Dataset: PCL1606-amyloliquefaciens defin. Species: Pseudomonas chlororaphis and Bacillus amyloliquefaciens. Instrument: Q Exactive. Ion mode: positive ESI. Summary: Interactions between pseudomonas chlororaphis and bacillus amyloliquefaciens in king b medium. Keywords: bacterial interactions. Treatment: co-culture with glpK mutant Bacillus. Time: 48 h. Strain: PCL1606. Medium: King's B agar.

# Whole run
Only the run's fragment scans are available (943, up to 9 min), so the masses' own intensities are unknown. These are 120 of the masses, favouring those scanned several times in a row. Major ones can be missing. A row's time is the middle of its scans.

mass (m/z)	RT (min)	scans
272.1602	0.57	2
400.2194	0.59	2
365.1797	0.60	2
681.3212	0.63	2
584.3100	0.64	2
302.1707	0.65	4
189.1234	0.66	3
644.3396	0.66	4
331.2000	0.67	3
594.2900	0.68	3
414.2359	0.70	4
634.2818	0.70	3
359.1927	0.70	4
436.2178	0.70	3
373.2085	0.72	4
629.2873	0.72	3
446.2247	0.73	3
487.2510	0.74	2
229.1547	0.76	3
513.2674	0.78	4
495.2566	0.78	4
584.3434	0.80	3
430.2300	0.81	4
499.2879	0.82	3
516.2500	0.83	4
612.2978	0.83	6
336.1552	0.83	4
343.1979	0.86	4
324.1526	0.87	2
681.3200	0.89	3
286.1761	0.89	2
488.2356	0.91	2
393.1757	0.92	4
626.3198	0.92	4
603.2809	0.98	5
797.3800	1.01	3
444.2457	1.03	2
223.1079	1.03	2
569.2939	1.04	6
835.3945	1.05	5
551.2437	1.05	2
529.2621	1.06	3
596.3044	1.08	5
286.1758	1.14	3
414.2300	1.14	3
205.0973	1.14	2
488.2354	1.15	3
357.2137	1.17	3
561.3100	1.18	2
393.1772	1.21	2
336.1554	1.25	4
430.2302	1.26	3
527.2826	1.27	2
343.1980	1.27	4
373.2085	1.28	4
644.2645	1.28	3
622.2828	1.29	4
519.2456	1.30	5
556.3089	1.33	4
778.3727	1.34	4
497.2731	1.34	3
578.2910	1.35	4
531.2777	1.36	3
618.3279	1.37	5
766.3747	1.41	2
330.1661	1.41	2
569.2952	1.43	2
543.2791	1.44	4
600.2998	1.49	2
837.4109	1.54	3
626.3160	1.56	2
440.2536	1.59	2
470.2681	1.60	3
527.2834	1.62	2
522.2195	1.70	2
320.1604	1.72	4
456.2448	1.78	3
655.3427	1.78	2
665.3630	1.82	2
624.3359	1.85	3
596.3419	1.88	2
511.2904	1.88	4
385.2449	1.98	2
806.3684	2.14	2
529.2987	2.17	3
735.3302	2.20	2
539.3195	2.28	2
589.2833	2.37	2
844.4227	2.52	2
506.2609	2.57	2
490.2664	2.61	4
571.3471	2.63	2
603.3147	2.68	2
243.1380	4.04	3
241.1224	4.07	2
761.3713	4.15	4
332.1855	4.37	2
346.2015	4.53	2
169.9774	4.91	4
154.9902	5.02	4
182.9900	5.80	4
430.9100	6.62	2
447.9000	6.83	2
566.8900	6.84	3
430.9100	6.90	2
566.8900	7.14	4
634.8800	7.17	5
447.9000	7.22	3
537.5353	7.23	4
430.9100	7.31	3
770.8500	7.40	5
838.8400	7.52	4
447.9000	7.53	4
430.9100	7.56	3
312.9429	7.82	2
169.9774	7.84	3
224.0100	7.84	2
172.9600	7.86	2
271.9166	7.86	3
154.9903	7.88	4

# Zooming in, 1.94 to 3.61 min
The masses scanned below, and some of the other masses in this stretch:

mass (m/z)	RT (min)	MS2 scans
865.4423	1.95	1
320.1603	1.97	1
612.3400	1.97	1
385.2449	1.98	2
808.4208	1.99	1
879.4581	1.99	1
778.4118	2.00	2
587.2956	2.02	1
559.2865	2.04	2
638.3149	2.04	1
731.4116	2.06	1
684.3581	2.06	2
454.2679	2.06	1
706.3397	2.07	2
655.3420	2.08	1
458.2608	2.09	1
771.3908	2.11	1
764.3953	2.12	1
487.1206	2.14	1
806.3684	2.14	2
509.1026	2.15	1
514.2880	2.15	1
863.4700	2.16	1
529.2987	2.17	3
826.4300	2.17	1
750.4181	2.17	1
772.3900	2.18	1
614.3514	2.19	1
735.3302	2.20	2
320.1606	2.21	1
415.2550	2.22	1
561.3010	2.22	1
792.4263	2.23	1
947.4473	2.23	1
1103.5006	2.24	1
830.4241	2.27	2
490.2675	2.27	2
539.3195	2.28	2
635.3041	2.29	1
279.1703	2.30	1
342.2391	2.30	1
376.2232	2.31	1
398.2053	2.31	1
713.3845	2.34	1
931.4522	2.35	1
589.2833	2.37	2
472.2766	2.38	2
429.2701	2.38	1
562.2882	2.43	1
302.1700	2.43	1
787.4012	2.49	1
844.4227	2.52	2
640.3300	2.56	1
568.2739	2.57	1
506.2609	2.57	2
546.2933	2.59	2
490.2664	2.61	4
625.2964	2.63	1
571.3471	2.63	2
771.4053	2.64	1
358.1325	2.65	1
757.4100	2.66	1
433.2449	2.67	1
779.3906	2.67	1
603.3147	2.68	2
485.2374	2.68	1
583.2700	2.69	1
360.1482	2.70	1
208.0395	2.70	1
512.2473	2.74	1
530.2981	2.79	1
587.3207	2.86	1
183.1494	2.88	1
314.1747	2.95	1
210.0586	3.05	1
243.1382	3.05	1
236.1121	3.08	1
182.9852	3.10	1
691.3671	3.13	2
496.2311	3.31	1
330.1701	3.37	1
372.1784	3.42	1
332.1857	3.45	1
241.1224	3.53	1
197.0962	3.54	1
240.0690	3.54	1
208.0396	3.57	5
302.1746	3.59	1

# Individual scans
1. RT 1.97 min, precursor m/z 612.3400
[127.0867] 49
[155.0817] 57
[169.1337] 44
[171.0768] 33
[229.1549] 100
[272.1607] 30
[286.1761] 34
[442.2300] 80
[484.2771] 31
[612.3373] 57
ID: Ranked ion formulas (unconfirmed): C32H46N5O7+ 0.11. Fragments with one fitting formula: 171.0768 C7H11N2O3+, 169.1337 C9H17N2O+, 155.0817 C7H11N2O2+, 127.0867 C6H11N2O+.

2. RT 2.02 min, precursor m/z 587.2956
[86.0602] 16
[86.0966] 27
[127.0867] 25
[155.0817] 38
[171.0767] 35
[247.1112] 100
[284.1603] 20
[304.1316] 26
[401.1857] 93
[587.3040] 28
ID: Fragments with one fitting formula: 171.0767 C7H11N2O3+, 155.0817 C7H11N2O2+, 127.0867 C6H11N2O+, 86.0966 C5H12N+, 86.0602 C4H8NO+. Possible markers: 86.0966 (leucine or isoleucine immonium).

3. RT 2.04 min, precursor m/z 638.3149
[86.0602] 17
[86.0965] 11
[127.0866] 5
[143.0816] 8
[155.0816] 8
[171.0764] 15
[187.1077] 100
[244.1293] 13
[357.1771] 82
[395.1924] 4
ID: Likely formula C28H43N7O10 ([M+H]+, ion C28H44N7O10+).
Fragment ions:
244.1293 C10H18N3O4+
187.1077 C8H15N2O3+
171.0764 C7H11N2O3+
155.0816 C7H11N2O2+
143.0816 C6H11N2O2+
127.0866 C6H11N2O+
86.0965 C5H12N+
86.0602 C4H8NO+

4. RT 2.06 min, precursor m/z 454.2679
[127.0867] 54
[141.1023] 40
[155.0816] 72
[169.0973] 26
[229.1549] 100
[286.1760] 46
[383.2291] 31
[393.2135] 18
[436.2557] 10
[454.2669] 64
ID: Likely formula C21H35N5O6 ([M+H]+, ion C21H36N5O6+).
Fragment ions:
454.2669 C21H36N5O6+ precursor
436.2557 C21H34N5O5+ loss of H2O
393.2135 C19H29N4O5+ loss of C2H7NO
383.2291 C18H31N4O5+ loss of C3H5NO
286.1760 C13H24N3O4+
229.1549 C11H21N2O3+
169.0973 C8H13N2O2+
155.0816 C7H11N2O2+
141.1023 C7H13N2O+
127.0867 C6H11N2O+

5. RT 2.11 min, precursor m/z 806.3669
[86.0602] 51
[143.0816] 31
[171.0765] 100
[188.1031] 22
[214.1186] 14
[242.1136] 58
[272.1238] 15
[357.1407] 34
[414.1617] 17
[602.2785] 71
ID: Likely formula C35H51N9O13 ([M+H]+, ion C35H52N9O13+).
Ranked candidates for C35H51N9O13 [M+H]+:
CC(NC(=O)C(NC(=O)CNC(=O)C(CC(=O)O)NC(=O)C(C)NC(=O)CNC(=O)C1CC(O)CN1C(=O)C(Cc1ccccc1)NC(=O)CN)C(C)C)C(=O)O (in silico) 0.14
not listed 0.86
Fragment ions:
602.2785 C24H40N7O11+
272.1238 C11H18N3O5+
242.1136 C10H16N3O4+
214.1186 C9H16N3O3+
188.1031 C7H14N3O3+
171.0765 C7H11N2O3+
143.0816 C6H11N2O2+
86.0602 C4H8NO+

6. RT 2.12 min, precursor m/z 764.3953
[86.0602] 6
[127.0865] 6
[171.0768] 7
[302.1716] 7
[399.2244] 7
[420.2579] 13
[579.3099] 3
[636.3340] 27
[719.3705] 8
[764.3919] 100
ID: Best ion formula, uncertain: C32H55N9NaO11+. Another ion of the same compound would help confirm this.
Fragment ions:
764.3919 C32H55N9NaO11+ precursor
719.3705 C31H52N8NaO10+ loss of CH3NO
171.0768 C7H11N2O3+
127.0865 C6H11N2O+
86.0602 C4H8NO+

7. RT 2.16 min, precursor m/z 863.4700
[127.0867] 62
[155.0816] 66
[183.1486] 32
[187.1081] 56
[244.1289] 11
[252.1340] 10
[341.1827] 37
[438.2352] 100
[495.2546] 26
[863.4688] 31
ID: Fragments with one fitting formula: 155.0816 C7H11N2O2+, 127.0867 C6H11N2O+.

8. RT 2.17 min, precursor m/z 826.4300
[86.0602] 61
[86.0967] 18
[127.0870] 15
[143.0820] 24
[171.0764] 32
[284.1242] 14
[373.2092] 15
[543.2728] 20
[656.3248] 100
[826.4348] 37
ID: Likely formula C36H59N9O13 ([M+H]+, ion C36H60N9O13+).
Fragment ions:
826.4348 C36H60N9O13+ precursor
656.3248 C28H46N7O11+
284.1242 C12H18N3O5+
171.0764 C7H11N2O3+
143.0820 C6H11N2O2+
127.0870 C6H11N2O+
86.0967 C5H12N+
86.0602 C4H8NO+

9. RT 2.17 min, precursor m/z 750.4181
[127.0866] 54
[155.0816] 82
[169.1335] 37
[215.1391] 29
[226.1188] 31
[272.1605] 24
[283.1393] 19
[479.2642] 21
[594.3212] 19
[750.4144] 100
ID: Likely formula C34H55N9O10 ([M+H]+, ion C34H56N9O10+).
Ranked candidates for C34H55N9O10 [M+H]+:
CC(NC(=O)C1CCCN1C(=O)CN)C(=O)NCC(=O)N1CCCC1C(=O)NC(C(=O)NCC(=O)N1CCCC1C(=O)NC(C(=O)O)C(C)C)C(C)C (in silico) 0.21
not listed 0.79
Fragment ions:
750.4144 C34H56N9O10+ precursor
594.3212 C22H44N9O10+
272.1605 C12H22N3O4+
226.1188 C10H16N3O3+
215.1391 C10H19N2O3+
169.1335 C9H17N2O+
155.0816 C7H11N2O2+
127.0866 C6H11N2O+

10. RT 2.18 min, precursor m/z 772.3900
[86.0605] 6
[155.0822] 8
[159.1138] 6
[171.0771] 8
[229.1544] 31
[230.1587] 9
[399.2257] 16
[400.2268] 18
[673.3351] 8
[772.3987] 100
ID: Fragments with one fitting formula: 86.0605 C4H8NO+.

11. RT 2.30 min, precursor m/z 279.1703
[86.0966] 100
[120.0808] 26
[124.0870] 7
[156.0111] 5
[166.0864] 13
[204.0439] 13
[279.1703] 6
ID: Likely formula C15H22N2O3 ([M+H]+, ion C15H23N2O3+). Class: Carboxylic acids and derivatives.
Ranked candidates for C15H22N2O3 [M+H]+:
H-Ile-Phe, CCC(C)C(N)C(=O)NC(Cc1ccccc1)C(=O)O 0.16
H-Leu-Phe-OH, CC(C)CC(N)C(=O)NC(Cc1ccccc1)C(=O)O 0.12
not listed 0.72
Fragment ions:
279.1703 C15H23N2O3+ precursor
166.0864 C9H12NO2+
120.0808 C8H10N+
86.0966 C5H12N+

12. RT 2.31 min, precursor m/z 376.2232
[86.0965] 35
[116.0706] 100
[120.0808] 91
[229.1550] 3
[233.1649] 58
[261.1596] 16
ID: [M+H]+ of C20H29N3O4; a weak lead is Leu-Phe-Pro, CC(C)CC(N)C(=O)NC(Cc1ccccc1)C(=O)N1CCCC1C(=O)O or something close to it. Class: Carboxylic acids and derivatives.
Ranked candidates for C20H29N3O4 [M+H]+:
Leu-Phe-Pro, CC(C)CC(N)C(=O)NC(Cc1ccccc1)C(=O)N1CCCC1C(=O)O 0.25
Ile-Phe-Pro, CCC(C)C(N)C(=O)NC(Cc1ccccc1)C(=O)N1CCCC1C(=O)O 0.09
Phe-Leu-Pro, CC(C)CC(NC(=O)C(N)Cc1ccccc1)C(=O)N1CCCC1C(=O)O 0.04
Phe-Ile-Pro, CCC(C)C(NC(=O)C(N)Cc1ccccc1)C(=O)N1CCCC1C(=O)O 0.04
not listed 0.58
Fragment ions:
261.1596 C15H21N2O2+
233.1649 C14H21N2O+
120.0808 C8H10N+
116.0706 C5H10NO2+
86.0965 C5H12N+

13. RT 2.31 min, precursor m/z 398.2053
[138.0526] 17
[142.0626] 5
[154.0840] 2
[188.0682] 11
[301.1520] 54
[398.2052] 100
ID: Appears at about the same time as scan 12, and the two masses fit one molecule, C20H29N3O4, as [M+H]+ there and [M+Na]+ here. From this scan alone: [M+Na]+ of C20H29N3O4; a weak lead is Phe-Leu-Pro, CC(C)CC(NC(=O)C(N)Cc1ccccc1)C(=O)N1CCCC1C(=O)O or something close to it. Class: Carboxylic acids and derivatives.
Ranked candidates for C20H29N3O4 [M+Na]+:
Phe-Ile-Pro, CCC(C)C(NC(=O)C(N)Cc1ccccc1)C(=O)N1CCCC1C(=O)O 0.10
Phe-Leu-Pro, CC(C)CC(NC(=O)C(N)Cc1ccccc1)C(=O)N1CCCC1C(=O)O 0.10
not listed 0.80
Fragment ions:
398.2052 C20H29N3NaO4+ precursor
301.1520 C15H22N2NaO3+ loss of C5H7NO
188.0682 C9H11NNaO2+
142.0626 C8H9NNa+
138.0526 C5H9NNaO2+

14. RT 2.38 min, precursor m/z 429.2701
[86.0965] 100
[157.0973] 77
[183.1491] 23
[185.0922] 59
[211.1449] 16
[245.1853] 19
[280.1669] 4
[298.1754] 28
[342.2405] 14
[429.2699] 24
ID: Fragments with one fitting formula: 157.0973 C7H13N2O2+, 86.0965 C5H12N+. Possible markers: 86.0965 (leucine or isoleucine immonium).

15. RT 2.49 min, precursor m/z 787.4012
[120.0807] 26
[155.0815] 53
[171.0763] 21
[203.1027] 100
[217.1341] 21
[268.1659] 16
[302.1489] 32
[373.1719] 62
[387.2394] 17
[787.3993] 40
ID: Best ion formula, uncertain: C37H55N8O11+.
Fragment ions:
787.3993 C37H55N8O11+ precursor
268.1659 C13H22N3O3+
217.1341 C13H17N2O+
203.1027 C8H15N2O4+
171.0763 C7H11N2O3+
155.0815 C7H11N2O2+
120.0807 C8H10N+

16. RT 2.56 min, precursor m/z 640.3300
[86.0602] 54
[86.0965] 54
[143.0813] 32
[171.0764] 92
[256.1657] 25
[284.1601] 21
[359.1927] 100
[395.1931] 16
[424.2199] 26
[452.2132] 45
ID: Likely formula C28H45N7O10 ([M+H]+, ion C28H46N7O10+).
Fragment ions:
452.2132 C20H30N5O7+
424.2199 C19H30N5O6+
284.1601 C13H22N3O4+
256.1657 C12H22N3O3+
171.0764 C7H11N2O3+
143.0813 C6H11N2O2+
86.0965 C5H12N+
86.0602 C4H8NO+

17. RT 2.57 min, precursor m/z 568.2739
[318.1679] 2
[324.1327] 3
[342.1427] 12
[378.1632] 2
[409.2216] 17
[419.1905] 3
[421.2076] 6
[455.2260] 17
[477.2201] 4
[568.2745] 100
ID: Likely formula C27H39N5O7 ([M+Na]+, ion C27H39N5NaO7+).
Fragment ions:
568.2745 C27H39N5NaO7+ precursor
455.2260 C22H32N4NaO5+
419.1905 C18H28N4NaO6+
378.1632 C16H25N3NaO6+
342.1427 C16H21N3NaO4+
324.1327 C16H19N3NaO3+

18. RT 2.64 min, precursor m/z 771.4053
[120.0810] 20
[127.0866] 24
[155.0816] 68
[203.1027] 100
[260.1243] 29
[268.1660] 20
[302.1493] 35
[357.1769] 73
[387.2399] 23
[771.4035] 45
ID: Best ion formula, uncertain: C37H55N8O10+.
Fragment ions:
771.4035 C37H55N8O10+ precursor
387.2399 C21H31N4O3+
302.1493 C16H20N3O3+
268.1660 C13H22N3O3+
260.1243 C10H18N3O5+
203.1027 C8H15N2O4+
155.0816 C7H11N2O2+
127.0866 C6H11N2O+
120.0810 C8H10N+

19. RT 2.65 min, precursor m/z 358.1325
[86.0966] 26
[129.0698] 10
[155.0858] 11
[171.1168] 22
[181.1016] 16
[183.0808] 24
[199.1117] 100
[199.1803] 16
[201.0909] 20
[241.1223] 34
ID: Best ion formula, uncertain: C16H24NO6S+.
Fragment ions:
201.0909 C13H13O2+
199.1117 C14H15O+
183.0808 C13H11O+
181.1016 C14H13+
171.1168 C13H15+
155.0858 C12H11+
129.0698 C10H9+

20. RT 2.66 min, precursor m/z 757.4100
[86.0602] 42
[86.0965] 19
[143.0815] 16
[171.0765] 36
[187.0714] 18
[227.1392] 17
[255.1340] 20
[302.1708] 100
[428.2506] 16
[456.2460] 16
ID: Best ion formula, uncertain: C33H57N8O12+.
Fragment ions:
302.1708 C13H24N3O5+
255.1340 C12H19N2O4+
227.1392 C11H19N2O3+
187.0714 C7H11N2O4+
171.0765 C7H11N2O3+
143.0815 C6H11N2O2+
86.0965 C5H12N+
86.0602 C4H8NO+

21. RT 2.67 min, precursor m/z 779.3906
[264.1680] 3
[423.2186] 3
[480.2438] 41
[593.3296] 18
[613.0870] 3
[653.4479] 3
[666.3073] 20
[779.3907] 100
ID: Best ion formula, uncertain: C33H56N8NaO12+. Another ion of the same compound would help confirm this.
Fragment ions:
779.3907 C33H56N8NaO12+ precursor
264.1680 C12H23N3NaO2+

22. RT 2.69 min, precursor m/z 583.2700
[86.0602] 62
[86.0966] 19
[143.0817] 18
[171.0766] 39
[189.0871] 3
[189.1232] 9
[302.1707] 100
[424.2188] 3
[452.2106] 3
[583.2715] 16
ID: Fragments with one fitting formula: 171.0766 C7H11N2O3+, 143.0817 C6H11N2O2+, 86.0966 C5H12N+, 86.0602 C4H8NO+. Possible markers: 86.0966 (leucine or isoleucine immonium).

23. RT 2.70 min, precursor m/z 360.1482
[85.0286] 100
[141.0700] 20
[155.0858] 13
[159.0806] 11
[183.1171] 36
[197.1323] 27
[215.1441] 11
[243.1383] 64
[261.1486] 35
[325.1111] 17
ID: Losses from the precursor: H2O + NH3 to 325.1111. Fragments with one fitting formula: 155.0858 C12H11+, 141.0700 C11H9+, 85.0286 C4H5O2+.

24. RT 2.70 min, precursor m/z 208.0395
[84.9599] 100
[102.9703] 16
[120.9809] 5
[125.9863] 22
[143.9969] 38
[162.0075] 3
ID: Likely calcium adduct ion: CaC7H10N3O2+.

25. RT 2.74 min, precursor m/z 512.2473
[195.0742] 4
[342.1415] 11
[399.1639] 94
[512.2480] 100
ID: Best ion formula, uncertain: C24H35N5NaO6+.
Fragment ions:
512.2480 C24H35N5NaO6+ precursor
399.1639 C18H24N4NaO5+

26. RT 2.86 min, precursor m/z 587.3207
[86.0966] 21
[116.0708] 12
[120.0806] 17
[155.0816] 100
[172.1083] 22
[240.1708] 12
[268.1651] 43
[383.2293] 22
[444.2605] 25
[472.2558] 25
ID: Likely formula C29H42N6O7 ([M+H]+, ion C29H43N6O7+). Class: Polypeptides.
Ranked candidates for C29H42N6O7 [M+H]+:
CCC(C)C(NC(=O)CNC(=O)C1CCCN1C(=O)C(Cc1ccccc1)NC(=O)CN)C(=O)N1CCCC1C(=O)O (in silico) 0.09
CC(C)CC(NC(=O)CNC(=O)C1CCCN1C(=O)C(Cc1ccccc1)NC(=O)CN)C(=O)N1CCCC1C(=O)O (in silico) 0.04
not listed 0.87
Fragment ions:
472.2558 C24H34N5O5+
444.2605 C23H34N5O4+
383.2293 C18H31N4O5+
268.1651 C13H22N3O3+
240.1708 C12H22N3O2+
172.1083 C7H14N3O2+
155.0816 C7H11N2O2+
120.0806 C8H10N+
116.0708 C5H10NO2+
86.0966 C5H12N+

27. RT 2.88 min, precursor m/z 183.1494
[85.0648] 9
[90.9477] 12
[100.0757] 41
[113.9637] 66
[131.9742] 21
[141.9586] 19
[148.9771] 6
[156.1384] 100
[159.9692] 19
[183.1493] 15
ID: Best ion formula, uncertain: C10H19N2O+. Possibly formed in the source.
Fragment ions:
183.1493 C10H19N2O+ precursor
156.1384 C9H18NO+ loss of HCN
100.0757 C5H10NO+ loss of C5H9N
85.0648 C5H9O+ loss of C5H10N2

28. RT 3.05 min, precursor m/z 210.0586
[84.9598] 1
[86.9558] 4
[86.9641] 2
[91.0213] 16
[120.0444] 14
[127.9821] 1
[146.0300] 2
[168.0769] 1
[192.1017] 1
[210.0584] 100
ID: Ranked ion formulas (unconfirmed): C10H12NO2S+ 0.83. If right, neutral C10H11NO2S, [M+H]+. If C10H12NO2S+: assigned product ions: 120.0444 C7H6NO+, 91.0213 C3H7OS+.

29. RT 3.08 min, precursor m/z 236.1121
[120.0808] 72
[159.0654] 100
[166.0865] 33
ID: Ranked ion formulas (unconfirmed): C9H18NO6+ 0.45. Fragments with one fitting formula: 159.0654 C7H11O4+, 120.0808 C8H10N+. Possible markers: 120.0808 (phenylalanine immonium).

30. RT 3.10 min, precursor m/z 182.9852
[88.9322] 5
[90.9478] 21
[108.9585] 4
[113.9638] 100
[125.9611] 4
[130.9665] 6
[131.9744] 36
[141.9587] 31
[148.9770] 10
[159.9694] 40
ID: Reads as inorganic or metal-containing ion.

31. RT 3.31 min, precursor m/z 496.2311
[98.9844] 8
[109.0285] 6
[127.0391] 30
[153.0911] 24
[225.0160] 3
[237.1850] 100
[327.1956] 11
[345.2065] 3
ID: Ranked ion formulas (unconfirmed): C21H39NO10P+ 0.50; C26H35NNaO7+ 0.43. If C21H39NO10P+: assigned ions: 237.1850 C15H25O2+, 153.0911 C9H13O2+, 127.0391 C6H7O3+, 109.0285 C6H5O2+, 98.9844 H4O4P+.

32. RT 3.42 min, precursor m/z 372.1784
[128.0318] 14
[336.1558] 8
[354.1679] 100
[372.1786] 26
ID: Likely formula C19H27NO5 ([M+Na]+, ion C19H27NNaO5+).
Fragment ions:
372.1786 C19H27NNaO5+ precursor
354.1679 C19H25NNaO4+ loss of H2O
128.0318 C3H7NNaO3+

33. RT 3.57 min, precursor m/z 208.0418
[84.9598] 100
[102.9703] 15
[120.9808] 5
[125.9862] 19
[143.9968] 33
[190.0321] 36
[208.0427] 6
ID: Ion formula C10H10NO2S+; adduct and structure open. Possibly formed in the source. Some main peaks are unassigned, so the spectrum may be mixed.

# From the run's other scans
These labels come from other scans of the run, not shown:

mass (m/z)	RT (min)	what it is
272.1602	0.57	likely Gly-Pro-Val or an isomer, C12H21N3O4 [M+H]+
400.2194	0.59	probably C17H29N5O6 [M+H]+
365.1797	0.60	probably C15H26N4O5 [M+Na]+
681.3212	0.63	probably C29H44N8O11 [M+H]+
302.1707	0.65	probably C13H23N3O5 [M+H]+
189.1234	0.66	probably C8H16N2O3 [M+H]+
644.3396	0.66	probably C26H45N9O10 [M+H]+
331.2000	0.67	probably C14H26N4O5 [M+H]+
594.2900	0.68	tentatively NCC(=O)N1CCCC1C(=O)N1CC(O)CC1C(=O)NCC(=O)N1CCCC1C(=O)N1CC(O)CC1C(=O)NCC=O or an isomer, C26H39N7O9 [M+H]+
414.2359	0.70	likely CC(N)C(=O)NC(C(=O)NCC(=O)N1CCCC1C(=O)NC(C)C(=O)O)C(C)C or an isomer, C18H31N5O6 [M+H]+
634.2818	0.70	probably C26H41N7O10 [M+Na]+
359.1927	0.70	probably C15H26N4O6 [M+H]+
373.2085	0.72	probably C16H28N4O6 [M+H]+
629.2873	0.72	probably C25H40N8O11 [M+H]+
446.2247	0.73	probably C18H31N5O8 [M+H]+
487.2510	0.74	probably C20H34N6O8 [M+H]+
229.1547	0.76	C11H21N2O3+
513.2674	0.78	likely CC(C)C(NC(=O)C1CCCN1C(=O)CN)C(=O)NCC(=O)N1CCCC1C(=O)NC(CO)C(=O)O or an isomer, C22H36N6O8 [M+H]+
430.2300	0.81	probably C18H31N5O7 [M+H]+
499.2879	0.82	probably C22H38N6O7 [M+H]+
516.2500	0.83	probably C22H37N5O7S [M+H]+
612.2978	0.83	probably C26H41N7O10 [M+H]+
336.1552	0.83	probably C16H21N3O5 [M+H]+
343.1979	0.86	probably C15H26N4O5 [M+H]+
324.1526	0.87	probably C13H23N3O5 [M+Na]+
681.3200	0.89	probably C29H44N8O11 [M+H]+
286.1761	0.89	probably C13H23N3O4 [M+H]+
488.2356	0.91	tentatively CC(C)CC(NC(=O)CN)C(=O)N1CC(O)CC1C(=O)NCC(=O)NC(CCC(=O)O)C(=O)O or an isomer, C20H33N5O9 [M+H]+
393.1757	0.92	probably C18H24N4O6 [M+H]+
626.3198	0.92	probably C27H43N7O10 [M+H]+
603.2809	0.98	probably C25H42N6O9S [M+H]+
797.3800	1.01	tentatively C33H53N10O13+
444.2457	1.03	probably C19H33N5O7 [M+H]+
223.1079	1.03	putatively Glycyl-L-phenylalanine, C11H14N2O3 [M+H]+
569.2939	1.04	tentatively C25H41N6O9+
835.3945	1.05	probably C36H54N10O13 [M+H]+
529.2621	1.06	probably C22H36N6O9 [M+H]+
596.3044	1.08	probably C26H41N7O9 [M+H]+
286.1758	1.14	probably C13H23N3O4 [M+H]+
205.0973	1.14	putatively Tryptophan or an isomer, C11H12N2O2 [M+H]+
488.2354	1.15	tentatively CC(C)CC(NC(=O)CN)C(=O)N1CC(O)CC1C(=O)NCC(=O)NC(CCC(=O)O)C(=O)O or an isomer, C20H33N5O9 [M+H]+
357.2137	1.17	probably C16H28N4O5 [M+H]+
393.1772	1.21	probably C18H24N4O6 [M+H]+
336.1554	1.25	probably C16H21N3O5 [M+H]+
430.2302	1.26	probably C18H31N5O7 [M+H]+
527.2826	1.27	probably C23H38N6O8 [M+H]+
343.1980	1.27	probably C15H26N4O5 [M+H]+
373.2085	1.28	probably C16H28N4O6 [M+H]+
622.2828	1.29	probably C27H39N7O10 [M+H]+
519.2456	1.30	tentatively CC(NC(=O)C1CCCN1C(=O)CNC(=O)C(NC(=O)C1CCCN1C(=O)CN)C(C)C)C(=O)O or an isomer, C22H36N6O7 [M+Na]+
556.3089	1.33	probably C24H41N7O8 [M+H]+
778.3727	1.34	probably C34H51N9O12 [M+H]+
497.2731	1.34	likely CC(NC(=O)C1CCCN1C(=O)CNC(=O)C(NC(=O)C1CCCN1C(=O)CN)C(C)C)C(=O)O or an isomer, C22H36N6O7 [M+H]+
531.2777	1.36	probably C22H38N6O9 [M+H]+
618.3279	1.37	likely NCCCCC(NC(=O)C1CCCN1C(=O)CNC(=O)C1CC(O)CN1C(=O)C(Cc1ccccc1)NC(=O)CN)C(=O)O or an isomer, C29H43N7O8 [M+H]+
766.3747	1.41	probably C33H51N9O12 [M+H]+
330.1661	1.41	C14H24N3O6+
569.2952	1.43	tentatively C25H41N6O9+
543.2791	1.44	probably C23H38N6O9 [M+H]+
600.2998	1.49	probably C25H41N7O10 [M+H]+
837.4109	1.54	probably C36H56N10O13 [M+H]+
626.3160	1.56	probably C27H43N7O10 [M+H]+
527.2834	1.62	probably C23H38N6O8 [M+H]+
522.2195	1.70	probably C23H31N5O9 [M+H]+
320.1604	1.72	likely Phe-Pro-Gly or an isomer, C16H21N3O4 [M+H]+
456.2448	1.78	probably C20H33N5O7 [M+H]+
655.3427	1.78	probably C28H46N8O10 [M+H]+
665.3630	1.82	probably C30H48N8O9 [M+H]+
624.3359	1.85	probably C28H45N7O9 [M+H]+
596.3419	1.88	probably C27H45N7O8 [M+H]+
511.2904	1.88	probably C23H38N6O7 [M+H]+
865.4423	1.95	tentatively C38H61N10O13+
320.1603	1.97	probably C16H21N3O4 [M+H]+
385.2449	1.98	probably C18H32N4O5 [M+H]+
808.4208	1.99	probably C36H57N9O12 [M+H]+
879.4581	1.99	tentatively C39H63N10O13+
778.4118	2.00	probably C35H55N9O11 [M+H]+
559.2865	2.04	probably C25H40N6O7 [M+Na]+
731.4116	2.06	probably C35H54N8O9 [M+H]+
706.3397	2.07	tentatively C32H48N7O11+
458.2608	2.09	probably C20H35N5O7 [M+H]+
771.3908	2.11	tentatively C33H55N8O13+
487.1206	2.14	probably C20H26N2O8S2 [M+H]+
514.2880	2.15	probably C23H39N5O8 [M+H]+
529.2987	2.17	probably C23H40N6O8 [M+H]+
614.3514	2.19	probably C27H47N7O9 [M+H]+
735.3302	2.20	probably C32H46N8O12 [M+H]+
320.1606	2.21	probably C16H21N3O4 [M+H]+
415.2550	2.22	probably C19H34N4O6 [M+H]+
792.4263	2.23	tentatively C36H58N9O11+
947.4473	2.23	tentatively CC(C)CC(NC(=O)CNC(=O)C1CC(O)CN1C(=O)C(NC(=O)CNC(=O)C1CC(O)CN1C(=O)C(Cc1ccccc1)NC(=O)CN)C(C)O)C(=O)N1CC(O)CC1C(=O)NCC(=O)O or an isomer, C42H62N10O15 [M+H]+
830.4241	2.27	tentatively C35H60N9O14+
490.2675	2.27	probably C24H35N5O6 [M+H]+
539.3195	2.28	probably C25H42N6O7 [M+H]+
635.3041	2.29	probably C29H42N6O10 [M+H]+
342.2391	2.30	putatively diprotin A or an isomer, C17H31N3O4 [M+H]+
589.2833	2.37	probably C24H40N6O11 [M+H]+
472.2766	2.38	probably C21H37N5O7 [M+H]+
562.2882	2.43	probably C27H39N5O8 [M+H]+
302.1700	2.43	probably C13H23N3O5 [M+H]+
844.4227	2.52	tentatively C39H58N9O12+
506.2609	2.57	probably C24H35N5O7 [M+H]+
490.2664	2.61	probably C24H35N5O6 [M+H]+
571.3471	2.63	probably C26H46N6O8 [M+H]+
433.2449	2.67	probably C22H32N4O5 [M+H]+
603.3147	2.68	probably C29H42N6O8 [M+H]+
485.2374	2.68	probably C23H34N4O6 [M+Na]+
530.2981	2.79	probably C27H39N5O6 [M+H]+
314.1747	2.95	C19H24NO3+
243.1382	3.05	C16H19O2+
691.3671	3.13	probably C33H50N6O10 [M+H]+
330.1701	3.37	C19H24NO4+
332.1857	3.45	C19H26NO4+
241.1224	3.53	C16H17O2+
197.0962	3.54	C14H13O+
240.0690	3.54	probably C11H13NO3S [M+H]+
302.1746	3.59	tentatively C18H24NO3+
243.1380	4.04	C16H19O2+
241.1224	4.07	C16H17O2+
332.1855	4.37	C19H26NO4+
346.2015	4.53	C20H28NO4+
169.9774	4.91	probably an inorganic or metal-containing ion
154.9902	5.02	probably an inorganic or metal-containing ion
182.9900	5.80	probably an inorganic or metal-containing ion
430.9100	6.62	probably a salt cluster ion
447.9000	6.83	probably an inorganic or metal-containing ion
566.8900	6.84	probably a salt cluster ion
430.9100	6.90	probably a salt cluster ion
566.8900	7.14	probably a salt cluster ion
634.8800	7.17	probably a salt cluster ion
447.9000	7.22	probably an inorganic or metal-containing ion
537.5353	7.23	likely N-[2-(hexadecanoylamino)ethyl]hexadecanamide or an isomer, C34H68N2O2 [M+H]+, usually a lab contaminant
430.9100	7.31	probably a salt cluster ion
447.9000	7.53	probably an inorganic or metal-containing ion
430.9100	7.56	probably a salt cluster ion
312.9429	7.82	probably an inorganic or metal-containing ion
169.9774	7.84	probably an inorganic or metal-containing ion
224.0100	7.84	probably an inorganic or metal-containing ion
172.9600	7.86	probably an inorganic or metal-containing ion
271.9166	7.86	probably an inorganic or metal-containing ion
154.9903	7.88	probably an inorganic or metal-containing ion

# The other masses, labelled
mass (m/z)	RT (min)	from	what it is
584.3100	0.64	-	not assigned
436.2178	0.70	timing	probably [M+Na]+ of the molecule that gives 414.2359 (C18H31N5O6)
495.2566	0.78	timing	probably [M+H-H2O]+ of the molecule that gives 513.2674 (C22H36N6O8)
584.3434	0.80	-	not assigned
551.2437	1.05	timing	probably [M+Na]+ of the molecule that gives 529.2621 (C22H36N6O9)
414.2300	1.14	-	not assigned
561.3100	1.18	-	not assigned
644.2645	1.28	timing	probably [M+Na]+ of the molecule that gives 622.2828 (C27H39N7O10)
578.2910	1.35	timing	probably [M+Na]+ of the molecule that gives 556.3089 (C24H41N7O8)
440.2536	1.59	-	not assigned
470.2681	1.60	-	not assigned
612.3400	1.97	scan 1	not assigned
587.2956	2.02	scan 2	not assigned
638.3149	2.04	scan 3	probably C28H43N7O10 [M+H]+
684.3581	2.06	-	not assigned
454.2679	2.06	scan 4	probably C21H35N5O6 [M+H]+
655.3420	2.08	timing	probably [M+NH4]+ of the molecule that gives 638.3149 (C28H43N7O10)
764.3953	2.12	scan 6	tentatively C32H55N9NaO11+
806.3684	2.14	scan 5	probably C35H51N9O13 [M+H]+
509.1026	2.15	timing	probably [M+Na]+ of the molecule that gives 487.1206 (C20H26N2O8S2)
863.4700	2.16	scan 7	not assigned
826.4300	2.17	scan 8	probably C36H59N9O13 [M+H]+
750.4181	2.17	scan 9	probably C34H55N9O10 [M+H]+
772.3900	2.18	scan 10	not assigned
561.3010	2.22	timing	probably [M+Na]+ of the molecule that gives 539.3195 (C25H42N6O7)
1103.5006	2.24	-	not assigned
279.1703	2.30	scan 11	probably C15H22N2O3 [M+H]+
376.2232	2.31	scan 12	tentatively Leu-Phe-Pro or an isomer, C20H29N3O4 [M+H]+
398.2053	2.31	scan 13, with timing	tentatively Phe-Leu-Pro or an isomer, C20H29N3O4 [M+Na]+, though it may just be [M+Na]+ of the molecule that gives 376.2232 (tentatively Leu-Phe-Pro or an isomer)
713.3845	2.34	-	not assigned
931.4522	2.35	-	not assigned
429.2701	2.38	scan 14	not assigned
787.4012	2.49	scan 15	tentatively C37H55N8O11+
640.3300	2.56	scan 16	probably C28H45N7O10 [M+H]+
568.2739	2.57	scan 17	probably C27H39N5O7 [M+Na]+
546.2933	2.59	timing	probably [M+H]+ of the molecule that gives 568.2739 (C27H39N5O7)
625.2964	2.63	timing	probably [M+Na]+ of the molecule that gives 603.3147 (C29H42N6O8)
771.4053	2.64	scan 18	tentatively C37H55N8O10+
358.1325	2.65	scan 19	tentatively C16H24NO6S+
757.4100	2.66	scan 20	tentatively C33H57N8O12+
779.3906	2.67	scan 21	tentatively C33H56N8NaO12+
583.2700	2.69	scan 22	not assigned
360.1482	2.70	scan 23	not assigned
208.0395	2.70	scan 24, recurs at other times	probably a calcium adduct ion (perhaps background, or a peak's tail)
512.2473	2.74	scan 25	tentatively C24H35N5NaO6+
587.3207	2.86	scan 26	probably C29H42N6O7 [M+H]+
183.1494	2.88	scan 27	tentatively C10H19N2O+
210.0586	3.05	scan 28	not assigned
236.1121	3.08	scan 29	not assigned
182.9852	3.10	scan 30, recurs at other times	probably an inorganic or metal-containing ion (perhaps background, or a peak's tail)
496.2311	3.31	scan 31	not assigned
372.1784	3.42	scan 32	probably C19H27NO5 [M+Na]+
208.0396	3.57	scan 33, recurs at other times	probably C10H10NO2S+ (the spectrum may be mixed) (perhaps background, or a peak's tail)
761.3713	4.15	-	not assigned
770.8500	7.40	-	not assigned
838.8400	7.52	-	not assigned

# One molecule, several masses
- At 0.70 min, 2 masses probably come from one molecule, likely CC(N)C(=O)NC(C(=O)NCC(=O)N1CCCC1C(=O)NC(C)C(=O)O)C(C)C or an isomer (C18H31N5O6): 414.2359 [M+H]+ and 436.2178 [M+Na]+.
- At 0.78 min, 2 masses probably come from one molecule, likely CC(C)C(NC(=O)C1CCCN1C(=O)CN)C(=O)NCC(=O)N1CCCC1C(=O)NC(CO)C(=O)O or an isomer (C22H36N6O8): 513.2674 [M+H]+ and 495.2566 [M+H-H2O]+.
- At 1.06 min, 2 masses probably come from one molecule, C22H36N6O9: 529.2621 [M+H]+ and 551.2437 [M+Na]+.
- At 1.29 min, 2 masses probably come from one molecule, C27H39N7O10: 622.2828 [M+H]+ and 644.2645 [M+Na]+.
- At 1.33 min, 2 masses probably come from one molecule, C24H41N7O8: 556.3089 [M+H]+ and 578.2910 [M+Na]+.
- At 2.04 min, 2 masses probably come from one molecule, C28H43N7O10: 638.3149 [M+H]+ and 655.3420 [M+NH4]+.
- At 2.14 min, 2 masses probably come from one molecule, C20H26N2O8S2: 487.1206 [M+H]+ and 509.1026 [M+Na]+.
- At 2.28 min, 2 masses probably come from one molecule, C25H42N6O7: 539.3195 [M+H]+ and 561.3010 [M+Na]+.
- At 2.57 min, 2 masses probably come from one molecule, C27H39N5O7: 568.2739 [M+Na]+ and 546.2933 [M+H]+.
- At 2.68 min, 2 masses probably come from one molecule, C29H42N6O8: 603.3147 [M+H]+ and 625.2964 [M+Na]+.